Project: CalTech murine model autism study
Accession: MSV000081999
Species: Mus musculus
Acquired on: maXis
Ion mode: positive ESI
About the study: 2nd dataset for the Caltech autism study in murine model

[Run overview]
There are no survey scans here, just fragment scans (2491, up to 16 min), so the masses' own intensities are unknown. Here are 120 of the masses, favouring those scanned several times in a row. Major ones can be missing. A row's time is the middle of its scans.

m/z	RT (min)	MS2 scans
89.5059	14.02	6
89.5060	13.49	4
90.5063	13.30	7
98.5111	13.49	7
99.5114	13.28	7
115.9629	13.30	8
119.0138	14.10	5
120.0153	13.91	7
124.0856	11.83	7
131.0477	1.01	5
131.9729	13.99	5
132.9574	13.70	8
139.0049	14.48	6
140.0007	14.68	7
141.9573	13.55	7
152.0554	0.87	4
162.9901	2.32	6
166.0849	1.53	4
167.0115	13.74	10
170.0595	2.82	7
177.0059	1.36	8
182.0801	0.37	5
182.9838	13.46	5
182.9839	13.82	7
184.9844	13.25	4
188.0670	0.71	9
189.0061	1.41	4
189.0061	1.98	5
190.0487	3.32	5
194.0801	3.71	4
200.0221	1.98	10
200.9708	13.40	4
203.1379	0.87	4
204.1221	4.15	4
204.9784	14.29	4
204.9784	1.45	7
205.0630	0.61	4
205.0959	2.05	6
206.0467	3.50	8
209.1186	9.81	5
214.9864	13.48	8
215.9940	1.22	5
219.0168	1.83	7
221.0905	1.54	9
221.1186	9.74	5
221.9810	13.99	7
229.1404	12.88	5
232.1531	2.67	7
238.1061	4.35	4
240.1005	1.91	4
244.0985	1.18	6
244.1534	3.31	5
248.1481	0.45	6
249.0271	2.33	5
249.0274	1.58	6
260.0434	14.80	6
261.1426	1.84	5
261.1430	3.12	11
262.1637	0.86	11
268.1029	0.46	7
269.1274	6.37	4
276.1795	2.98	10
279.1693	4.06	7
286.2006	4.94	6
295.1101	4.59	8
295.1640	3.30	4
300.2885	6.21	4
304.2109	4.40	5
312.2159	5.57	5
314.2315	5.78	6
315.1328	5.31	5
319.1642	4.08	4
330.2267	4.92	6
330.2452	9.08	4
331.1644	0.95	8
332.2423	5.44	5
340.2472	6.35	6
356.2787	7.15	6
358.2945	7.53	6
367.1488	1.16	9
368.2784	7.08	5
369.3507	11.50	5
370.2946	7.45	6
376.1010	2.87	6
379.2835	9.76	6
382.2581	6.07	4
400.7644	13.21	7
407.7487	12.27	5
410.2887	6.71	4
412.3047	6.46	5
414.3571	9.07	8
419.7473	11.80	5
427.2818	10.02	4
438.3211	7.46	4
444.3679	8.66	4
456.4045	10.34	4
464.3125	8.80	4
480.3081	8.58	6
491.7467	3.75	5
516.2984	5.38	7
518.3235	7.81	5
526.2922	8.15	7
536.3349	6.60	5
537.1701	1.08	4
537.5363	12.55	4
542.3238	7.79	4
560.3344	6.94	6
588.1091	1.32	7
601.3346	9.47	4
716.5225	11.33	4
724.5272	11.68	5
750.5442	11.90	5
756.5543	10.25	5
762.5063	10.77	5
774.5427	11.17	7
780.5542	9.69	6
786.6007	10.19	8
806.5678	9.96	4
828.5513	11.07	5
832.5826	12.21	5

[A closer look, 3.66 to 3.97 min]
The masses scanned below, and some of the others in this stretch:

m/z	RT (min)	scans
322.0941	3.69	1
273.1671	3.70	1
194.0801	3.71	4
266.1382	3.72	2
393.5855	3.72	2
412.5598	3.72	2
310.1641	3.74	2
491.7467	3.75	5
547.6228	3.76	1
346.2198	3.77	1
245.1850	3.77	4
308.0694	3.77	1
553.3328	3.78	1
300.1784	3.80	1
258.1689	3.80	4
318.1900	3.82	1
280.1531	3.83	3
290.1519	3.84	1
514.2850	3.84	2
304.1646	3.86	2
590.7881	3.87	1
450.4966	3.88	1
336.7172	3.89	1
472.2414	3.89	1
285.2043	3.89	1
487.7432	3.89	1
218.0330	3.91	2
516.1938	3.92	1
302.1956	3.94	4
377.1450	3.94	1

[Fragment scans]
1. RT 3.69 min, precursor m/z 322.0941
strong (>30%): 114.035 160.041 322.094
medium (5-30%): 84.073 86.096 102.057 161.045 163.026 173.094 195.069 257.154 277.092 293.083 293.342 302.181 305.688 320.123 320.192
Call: Precursor loses C6H10O5 to 160.041. By mass alone: 86.096 C5H12N+. Commonly read as 86.096 (leucine or isoleucine immonium), though other structures fit.

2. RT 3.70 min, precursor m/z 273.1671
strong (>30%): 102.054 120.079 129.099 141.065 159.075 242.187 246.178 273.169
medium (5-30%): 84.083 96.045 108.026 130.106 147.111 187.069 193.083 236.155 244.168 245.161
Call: No annotation.

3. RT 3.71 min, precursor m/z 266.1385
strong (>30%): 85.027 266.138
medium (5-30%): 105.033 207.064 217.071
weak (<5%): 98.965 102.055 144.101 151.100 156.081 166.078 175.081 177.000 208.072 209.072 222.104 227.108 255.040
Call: Composition C14H20NO4+; not identified further. Estimated probability 0.97.
Peak assignments: m/z 266.138 precursor; m/z 207.064 C11H11O4+; m/z 144.101 C7H14NO2+; m/z 105.033 C7H5O+; m/z 102.055 C4H8NO2+; m/z 85.027 C4H5O2+

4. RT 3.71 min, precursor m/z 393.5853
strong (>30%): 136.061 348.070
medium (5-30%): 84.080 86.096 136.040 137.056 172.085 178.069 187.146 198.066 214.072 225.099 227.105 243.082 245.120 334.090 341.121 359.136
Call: By mass alone: 86.096 C5H12N+, 84.080 C5H10N+. Commonly read as 86.096 (leucine or isoleucine immonium), though other structures fit.

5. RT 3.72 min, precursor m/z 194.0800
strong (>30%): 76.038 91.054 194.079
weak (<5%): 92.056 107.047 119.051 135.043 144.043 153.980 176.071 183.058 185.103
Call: Level 2: Phenylacetylglycine | C10H11NO3 | [M+H]+ | N(CC(=O)O)=C(O)Cc1ccccc1. Class: Carboxylic acids and derivatives.
Peak assignments: m/z 194.079 precursor; m/z 91.054 C7H7+ benzyl/tropylium; m/z 76.038 C2H6NO2+

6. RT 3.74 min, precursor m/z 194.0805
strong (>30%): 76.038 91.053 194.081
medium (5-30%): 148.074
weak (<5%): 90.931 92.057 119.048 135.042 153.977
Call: Phenylacetylglycine, O=C(O)CNC(=O)Cc1ccccc1; C10H11NO3, [M+H]+. No standard was run. Estimated probability 0.91. Class: Carboxylic acids and derivatives.
Chance of each structure for C10H11NO3 [M+H]+: Phenylacetylglycine, O=C(O)CNC(=O)Cc1ccccc1: 0.91; something else: 0.09
Peak assignments: m/z 194.081 precursor; m/z 148.074 C9H10NO+; m/z 135.042 C8H7O2+; m/z 91.053 C7H7+ benzyl/tropylium; m/z 76.038 C2H6NO2+

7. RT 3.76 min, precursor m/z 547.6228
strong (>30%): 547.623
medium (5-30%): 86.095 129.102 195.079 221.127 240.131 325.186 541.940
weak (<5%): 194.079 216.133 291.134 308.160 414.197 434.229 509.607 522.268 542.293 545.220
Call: By mass alone: 129.102 C6H13N2O+, 86.095 C5H12N+. Commonly read as 86.095 (leucine or isoleucine immonium), though other structures fit.

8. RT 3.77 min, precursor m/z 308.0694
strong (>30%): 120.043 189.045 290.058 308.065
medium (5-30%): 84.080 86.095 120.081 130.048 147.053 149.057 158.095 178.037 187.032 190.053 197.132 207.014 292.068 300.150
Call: Precursor loses H2O to 290.058. Candidate ion formulas, none certain: C13H14N3O4S+, score 0.74. The first would be C13H13N3O4S as [M+H]+. Under C13H14N3O4S+: fragment formulas: 290.058 C13H12N3O3S+, 189.045 C10H9N2S+, 187.032 C10H7N2S+, 158.095 C11H12N+, 130.048 C5H8NO3+, 120.081 C8H10N+, 120.043 C7H6NO+, 84.080 C5H10N+.

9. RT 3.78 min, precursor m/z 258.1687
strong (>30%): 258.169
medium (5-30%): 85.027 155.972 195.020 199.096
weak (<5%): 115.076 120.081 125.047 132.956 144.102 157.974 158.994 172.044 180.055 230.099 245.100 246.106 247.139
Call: Fragments are those of a acylcarnitine. Mass fits CAR 6:1, C13H23NO4, as [M+H]+.
Peak assignments: m/z 258.169 precursor; m/z 199.096 C10H15O4+; m/z 144.102 C7H14NO2+; m/z 120.081 C8H10N+; m/z 115.076 C6H11O2+; m/z 85.027 C4H5O2+

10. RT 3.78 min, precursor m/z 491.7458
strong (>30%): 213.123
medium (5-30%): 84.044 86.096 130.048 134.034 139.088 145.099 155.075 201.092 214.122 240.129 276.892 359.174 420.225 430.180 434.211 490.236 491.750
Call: By mass alone: 86.096 C5H12N+, 84.044 C4H6NO+. Commonly read as 84.044 (glutamate or glutamine fragment), though other structures fit.

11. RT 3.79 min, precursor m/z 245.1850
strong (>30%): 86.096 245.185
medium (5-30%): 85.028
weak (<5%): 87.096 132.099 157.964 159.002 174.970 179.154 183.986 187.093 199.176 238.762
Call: C12H25N2O3+; most likely C12H24N2O3 as [M+H]+. No structure assigned. Estimated probability 0.89. Class: Carboxylic acids and derivatives. This scan alone may not settle the call.
Peak assignments: m/z 245.185 precursor; m/z 86.096 C5H12N+; m/z 85.028 C4H5O2+

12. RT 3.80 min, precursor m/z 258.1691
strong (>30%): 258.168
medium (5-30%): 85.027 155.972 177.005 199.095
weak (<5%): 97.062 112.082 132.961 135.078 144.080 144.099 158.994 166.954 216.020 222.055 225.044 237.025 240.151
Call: [M+H]+ of CAR 6:1, C13H23NO4 (rule-based lipid annotation).
Peak assignments: m/z 258.168 precursor; m/z 199.095 C10H15O4+; m/z 144.080 C10H10N+; m/z 85.027 C4H5O2+

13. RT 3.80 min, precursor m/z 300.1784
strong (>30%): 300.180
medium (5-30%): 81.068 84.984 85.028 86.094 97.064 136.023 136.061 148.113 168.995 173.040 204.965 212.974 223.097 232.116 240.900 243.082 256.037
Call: Best ion formula, uncertain: C15H26NO5+. This scan alone may not settle the call.

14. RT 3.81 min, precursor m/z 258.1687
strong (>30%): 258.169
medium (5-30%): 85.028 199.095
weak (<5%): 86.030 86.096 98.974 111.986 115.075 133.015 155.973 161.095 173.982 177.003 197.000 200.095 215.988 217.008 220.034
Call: Composition C13H24NO4+; not identified further. Estimated probability 0.96. Class: Fatty Acyls.
Peak assignments: m/z 258.169 precursor; m/z 199.095 C10H15O4+; m/z 161.095 C11H13O+; m/z 115.075 C6H11O2+; m/z 86.096 C5H12N+; m/z 85.028 C4H5O2+

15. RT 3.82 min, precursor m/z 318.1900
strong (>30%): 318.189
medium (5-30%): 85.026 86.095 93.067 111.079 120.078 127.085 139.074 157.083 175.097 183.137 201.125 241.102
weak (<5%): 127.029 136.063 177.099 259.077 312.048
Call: Best ion formula, uncertain: C15H28NO6+.

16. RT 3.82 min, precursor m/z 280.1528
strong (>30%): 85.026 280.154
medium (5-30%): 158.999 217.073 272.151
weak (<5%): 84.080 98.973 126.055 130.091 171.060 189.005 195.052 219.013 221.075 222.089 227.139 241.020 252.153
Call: By mass alone: 126.055 C6H8NO2+, 84.080 C5H10N+.

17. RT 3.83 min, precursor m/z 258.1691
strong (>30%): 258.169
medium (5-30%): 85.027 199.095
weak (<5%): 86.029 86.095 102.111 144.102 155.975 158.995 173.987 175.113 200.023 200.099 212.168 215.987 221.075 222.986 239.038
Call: Lipid: CAR 6:1 (C13H23NO4, [M+H]+).
Peak assignments: m/z 258.169 precursor; m/z 199.095 C10H15O4+; m/z 86.095 C5H12N+; m/z 85.027 C4H5O2+

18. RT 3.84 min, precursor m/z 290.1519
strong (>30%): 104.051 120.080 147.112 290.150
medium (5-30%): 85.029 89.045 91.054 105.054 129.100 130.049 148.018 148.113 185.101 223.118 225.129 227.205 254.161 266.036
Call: By mass alone: 120.080 C8H10N+, 91.054 C7H7+, 85.029 C4H5O2+. Commonly read as 120.080 (phenylalanine immonium), 91.054 (benzyl or tropylium), though other structures fit.

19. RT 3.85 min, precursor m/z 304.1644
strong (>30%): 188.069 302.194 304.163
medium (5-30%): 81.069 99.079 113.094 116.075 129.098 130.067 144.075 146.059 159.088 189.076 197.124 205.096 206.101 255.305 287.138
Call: Best ion formula, uncertain: C16H22N3O3+. Estimated probability 0.71. Class: Carboxylic acids and derivatives.
Peak assignments: m/z 304.163 precursor; m/z 287.138 C16H19N2O3+; m/z 205.096 C11H13N2O2+; m/z 188.069 C11H10NO2+; m/z 146.059 C9H8NO+; m/z 144.075 C5H10N3O2+; m/z 113.094 C7H13O+; m/z 99.079 C6H11O+; m/z 81.069 C6H9+

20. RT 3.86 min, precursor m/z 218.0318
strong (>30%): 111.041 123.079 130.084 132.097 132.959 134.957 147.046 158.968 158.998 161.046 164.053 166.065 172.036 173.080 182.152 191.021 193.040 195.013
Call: Precursor loses HCN to 191.021.

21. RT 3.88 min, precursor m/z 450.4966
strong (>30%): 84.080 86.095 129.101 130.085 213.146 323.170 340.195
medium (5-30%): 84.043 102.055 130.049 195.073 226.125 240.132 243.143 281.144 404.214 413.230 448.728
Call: By mass alone: 130.049 C5H8NO3+, 102.055 C4H8NO2+, 86.095 C5H12N+, 84.080 C5H10N+. Commonly read as 86.095 (leucine or isoleucine immonium), 84.080 (lysine or pipecolate immonium), though other structures fit.

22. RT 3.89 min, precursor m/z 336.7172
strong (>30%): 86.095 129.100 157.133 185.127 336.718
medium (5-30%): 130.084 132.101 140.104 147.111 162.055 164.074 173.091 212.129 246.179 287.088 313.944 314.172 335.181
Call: By mass alone: 86.095 C5H12N+. Commonly read as 86.095 (leucine or isoleucine immonium), though other structures fit.

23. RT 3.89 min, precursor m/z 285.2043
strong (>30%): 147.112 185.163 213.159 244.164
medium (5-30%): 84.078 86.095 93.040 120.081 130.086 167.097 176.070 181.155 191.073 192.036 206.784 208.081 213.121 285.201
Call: By mass alone: 120.081 C8H10N+, 86.095 C5H12N+.

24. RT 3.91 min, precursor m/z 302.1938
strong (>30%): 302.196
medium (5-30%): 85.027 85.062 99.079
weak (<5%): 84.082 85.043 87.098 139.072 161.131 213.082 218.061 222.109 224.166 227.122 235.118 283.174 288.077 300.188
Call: Best ion formula, uncertain: C15H28NO5+. This scan alone may not settle the call.

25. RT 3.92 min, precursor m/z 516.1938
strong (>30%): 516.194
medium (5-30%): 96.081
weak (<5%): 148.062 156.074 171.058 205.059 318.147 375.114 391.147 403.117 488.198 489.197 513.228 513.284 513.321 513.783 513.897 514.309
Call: Precursor loses CO to 488.198. By mass alone: 96.081 C6H10N+.

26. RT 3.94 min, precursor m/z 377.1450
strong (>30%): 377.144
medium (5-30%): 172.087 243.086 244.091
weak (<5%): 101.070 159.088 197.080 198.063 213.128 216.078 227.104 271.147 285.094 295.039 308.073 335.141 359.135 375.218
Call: Tentatively Riboflavin, Cc1cc2nc3c(=O)[nH]c(=O)nc-3n(CC(O)C(O)C(O)CO)c2cc1C (C17H20N4O6, [M+H]+). Estimated probability 0.57. Class: Pteridines and derivatives.
Chance of each structure for C17H20N4O6 [M+H]+: Riboflavin, Cc1cc2nc3c(=O)[nH]c(=O)nc-3n(CC(O)C(O)C(O)CO)c2cc1C: 0.57; something else: 0.43
Peak assignments: m/z 377.144 precursor; m/z 359.135 C17H19N4O5+; m/z 216.078 C16H10N+; m/z 197.080 C11H9N4+; m/z 172.087 C10H10N3+; m/z 101.070 C4H9N2O+

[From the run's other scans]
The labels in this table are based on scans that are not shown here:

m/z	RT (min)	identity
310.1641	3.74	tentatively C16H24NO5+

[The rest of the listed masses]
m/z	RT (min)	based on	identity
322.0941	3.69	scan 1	no label
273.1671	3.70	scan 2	no label
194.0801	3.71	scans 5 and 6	putatively Phenylacetylglycine, C10H11NO3 [M+H]+
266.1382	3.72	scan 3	C14H20NO4+
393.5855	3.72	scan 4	no label
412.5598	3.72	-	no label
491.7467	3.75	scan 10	no label
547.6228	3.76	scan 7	no label
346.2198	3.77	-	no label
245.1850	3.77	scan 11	probably C12H24N2O3 [M+H]+
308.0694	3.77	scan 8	no label
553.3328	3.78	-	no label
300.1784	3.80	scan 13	tentatively C15H26NO5+
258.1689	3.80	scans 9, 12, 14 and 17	CAR 6:1, C13H23NO4 [M+H]+
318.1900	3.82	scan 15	tentatively C15H28NO6+
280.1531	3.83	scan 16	no label
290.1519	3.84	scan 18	no label
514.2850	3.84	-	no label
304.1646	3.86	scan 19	tentatively C16H22N3O3+
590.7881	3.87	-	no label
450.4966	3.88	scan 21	no label
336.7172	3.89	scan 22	no label
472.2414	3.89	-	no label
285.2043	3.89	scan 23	no label
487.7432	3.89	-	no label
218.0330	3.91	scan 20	no label
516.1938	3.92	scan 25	no label
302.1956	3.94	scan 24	tentatively C15H28NO5+
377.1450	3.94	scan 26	tentatively Riboflavin, C17H20N4O6 [M+H]+